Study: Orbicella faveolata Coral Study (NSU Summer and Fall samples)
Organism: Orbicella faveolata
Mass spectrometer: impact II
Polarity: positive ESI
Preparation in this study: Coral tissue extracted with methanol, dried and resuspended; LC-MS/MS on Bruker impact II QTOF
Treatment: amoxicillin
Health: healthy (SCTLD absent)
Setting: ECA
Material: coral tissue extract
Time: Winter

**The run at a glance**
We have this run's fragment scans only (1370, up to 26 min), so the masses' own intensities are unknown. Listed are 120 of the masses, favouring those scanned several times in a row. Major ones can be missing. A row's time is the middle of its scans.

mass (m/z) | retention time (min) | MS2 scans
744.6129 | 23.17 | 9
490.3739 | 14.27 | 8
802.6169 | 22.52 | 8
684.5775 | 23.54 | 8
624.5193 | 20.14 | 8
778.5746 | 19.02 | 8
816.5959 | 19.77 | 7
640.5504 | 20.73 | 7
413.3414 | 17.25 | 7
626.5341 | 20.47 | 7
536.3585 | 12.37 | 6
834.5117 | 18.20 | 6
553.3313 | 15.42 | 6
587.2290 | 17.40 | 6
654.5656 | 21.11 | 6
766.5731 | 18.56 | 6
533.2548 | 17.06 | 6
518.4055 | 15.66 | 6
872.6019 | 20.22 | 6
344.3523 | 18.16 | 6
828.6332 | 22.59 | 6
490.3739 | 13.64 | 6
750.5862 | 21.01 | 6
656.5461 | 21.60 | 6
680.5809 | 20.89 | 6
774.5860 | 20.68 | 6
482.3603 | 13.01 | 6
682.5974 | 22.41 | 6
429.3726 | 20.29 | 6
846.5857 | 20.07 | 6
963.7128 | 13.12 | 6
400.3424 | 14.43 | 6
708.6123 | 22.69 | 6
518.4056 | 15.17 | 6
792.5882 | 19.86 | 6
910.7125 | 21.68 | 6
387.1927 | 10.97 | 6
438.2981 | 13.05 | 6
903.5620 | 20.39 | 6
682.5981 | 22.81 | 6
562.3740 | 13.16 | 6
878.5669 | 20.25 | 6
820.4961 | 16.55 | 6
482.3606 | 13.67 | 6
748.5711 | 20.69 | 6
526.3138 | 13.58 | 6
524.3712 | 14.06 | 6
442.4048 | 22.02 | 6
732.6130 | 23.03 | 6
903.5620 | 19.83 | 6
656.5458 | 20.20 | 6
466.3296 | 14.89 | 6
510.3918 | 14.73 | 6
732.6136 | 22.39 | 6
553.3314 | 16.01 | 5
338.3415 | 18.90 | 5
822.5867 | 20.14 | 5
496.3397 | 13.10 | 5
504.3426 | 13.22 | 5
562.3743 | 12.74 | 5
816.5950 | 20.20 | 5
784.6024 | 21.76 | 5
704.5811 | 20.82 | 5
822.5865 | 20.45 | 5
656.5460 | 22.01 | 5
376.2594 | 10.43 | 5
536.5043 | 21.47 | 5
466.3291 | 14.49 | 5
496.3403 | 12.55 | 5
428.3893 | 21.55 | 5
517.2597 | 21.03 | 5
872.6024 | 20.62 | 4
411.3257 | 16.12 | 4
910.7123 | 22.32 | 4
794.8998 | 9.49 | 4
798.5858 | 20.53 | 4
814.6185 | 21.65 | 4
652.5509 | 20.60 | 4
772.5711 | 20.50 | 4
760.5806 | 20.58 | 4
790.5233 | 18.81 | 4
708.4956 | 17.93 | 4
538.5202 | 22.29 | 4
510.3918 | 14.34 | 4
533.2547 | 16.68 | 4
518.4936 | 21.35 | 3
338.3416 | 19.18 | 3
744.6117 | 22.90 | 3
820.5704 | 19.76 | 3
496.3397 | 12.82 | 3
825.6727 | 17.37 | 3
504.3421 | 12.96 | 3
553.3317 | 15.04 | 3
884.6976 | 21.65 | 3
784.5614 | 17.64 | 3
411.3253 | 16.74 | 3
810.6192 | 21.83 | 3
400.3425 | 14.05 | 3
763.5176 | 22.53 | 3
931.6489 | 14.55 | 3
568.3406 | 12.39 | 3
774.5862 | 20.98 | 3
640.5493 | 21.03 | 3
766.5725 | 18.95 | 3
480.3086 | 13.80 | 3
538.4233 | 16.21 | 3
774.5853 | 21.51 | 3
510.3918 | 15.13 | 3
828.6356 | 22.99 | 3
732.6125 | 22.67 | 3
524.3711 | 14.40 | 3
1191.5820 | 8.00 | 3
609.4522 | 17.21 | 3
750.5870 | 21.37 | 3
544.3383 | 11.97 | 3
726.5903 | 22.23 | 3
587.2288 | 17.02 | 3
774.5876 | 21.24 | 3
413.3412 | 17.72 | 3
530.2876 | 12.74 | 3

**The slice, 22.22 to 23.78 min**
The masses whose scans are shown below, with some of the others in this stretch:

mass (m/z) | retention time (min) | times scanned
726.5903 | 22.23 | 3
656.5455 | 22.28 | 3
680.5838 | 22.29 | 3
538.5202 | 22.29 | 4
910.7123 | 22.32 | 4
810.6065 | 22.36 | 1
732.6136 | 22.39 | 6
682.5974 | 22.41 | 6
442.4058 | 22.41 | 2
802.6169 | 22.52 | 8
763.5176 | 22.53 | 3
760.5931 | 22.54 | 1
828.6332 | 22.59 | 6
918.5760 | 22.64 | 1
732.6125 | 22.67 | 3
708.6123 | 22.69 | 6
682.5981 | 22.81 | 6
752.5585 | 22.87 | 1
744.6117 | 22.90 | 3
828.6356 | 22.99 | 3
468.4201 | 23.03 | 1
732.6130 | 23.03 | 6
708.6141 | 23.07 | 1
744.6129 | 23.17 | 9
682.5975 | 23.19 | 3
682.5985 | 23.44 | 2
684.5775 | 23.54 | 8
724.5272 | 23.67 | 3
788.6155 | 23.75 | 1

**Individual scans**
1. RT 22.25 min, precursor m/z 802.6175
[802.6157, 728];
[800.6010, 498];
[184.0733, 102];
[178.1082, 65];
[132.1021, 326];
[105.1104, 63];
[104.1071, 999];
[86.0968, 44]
Ion C48H84NO8+, likely [M+H]+ of C48H83NO8; structure open. Class: Glycerolipids.

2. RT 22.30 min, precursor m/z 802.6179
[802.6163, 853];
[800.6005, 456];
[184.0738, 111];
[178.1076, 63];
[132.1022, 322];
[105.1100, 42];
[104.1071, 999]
Ion C48H84NO8+, likely [M+H]+ of C48H83NO8; structure open. Class: Glycerolipids.

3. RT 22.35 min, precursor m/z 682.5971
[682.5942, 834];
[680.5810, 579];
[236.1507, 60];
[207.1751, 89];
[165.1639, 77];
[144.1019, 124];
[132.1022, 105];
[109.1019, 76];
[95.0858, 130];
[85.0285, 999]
Level 4: C41H80NO6+.

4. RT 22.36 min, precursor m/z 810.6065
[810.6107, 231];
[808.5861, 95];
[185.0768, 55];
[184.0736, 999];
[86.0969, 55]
Ion C46H85NO8P+, likely [M+H]+ of C46H84NO8P; structure open. Class: Glycerophospholipids.

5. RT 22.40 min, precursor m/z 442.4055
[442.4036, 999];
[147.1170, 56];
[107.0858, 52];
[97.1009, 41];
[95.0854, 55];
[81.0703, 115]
Composition C30H52NO+; not identified further.

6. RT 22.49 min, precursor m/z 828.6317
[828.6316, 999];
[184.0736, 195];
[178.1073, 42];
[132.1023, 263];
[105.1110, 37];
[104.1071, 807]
Tentative composition C50H86NO8+.

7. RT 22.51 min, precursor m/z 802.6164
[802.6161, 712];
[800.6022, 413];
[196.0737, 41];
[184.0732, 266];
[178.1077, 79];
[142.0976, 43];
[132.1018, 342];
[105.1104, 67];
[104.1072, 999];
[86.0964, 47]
Ion C48H84NO8+, likely [M+H]+ of C48H83NO8; structure open. Class: Glycerolipids.

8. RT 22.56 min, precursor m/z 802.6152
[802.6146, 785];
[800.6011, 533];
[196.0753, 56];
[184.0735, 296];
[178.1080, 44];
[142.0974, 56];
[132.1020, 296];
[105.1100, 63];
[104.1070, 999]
Ion C48H84NO8+, likely [M+H]+ of C48H83NO8; structure open. Class: Glycerolipids.

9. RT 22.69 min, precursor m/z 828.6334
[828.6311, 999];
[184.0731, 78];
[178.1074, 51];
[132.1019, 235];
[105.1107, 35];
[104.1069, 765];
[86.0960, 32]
Tentative composition C50H86NO8+.

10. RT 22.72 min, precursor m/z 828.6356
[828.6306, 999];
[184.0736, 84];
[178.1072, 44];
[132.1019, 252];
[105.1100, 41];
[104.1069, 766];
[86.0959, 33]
Tentative composition C50H86NO8+.

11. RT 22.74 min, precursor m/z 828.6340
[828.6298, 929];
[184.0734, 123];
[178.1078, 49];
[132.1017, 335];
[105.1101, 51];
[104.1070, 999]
Tentative composition C50H86NO8+.

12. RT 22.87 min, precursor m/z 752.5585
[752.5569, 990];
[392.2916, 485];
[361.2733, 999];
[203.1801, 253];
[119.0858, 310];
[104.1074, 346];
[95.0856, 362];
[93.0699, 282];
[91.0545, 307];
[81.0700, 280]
Composition C43H79NO7P+; not identified further. Class: Glycerophospholipids.

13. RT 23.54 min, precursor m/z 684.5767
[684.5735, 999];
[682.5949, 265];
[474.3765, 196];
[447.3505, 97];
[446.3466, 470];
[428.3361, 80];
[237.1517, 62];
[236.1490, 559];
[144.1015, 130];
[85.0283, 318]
DGTS or DGTA betaine lipid; DGTS 30:0; C40H77NO7; [M+H]+. Sum composition; the individual chains are not resolved.

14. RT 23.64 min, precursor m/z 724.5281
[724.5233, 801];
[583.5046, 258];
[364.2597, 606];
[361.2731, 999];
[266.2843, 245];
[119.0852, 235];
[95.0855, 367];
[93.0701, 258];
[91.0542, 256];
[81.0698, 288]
Composition C41H75NO7P+; not identified further. Class: Glycerophospholipids.

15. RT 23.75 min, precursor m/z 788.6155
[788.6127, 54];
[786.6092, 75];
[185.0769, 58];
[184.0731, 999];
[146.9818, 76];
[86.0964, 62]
Lipid PC 36:1 (C44H86NO8P, [M+H]+); chains and positions are not fixed.

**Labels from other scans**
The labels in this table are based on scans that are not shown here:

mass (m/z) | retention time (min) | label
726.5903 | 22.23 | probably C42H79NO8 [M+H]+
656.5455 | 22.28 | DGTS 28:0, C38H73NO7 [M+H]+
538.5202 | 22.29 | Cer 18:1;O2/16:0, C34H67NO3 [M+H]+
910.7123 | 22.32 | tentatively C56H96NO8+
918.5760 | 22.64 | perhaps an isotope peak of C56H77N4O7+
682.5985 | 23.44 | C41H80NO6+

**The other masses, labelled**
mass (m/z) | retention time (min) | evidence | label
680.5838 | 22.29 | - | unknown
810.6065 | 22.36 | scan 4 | probably C46H84NO8P [M+H]+
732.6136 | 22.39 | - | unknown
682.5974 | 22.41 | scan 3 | C41H80NO6+
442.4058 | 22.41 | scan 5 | C30H52NO+
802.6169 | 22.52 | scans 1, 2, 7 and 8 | probably C48H83NO8 [M+H]+
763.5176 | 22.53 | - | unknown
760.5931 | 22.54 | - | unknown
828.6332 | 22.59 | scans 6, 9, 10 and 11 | tentatively C50H86NO8+
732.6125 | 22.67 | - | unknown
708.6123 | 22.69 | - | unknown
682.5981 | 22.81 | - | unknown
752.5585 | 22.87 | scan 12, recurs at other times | C43H79NO7P+ (perhaps background, or a peak's tail)
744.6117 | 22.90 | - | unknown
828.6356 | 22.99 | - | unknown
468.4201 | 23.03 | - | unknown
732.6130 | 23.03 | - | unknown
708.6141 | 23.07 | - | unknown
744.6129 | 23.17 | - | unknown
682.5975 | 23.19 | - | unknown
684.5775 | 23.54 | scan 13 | DGTS 30:0, C40H77NO7 [M+H]+
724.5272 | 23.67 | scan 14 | C41H75NO7P+
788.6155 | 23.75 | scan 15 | PC 36:1, C44H86NO8P [M+H]+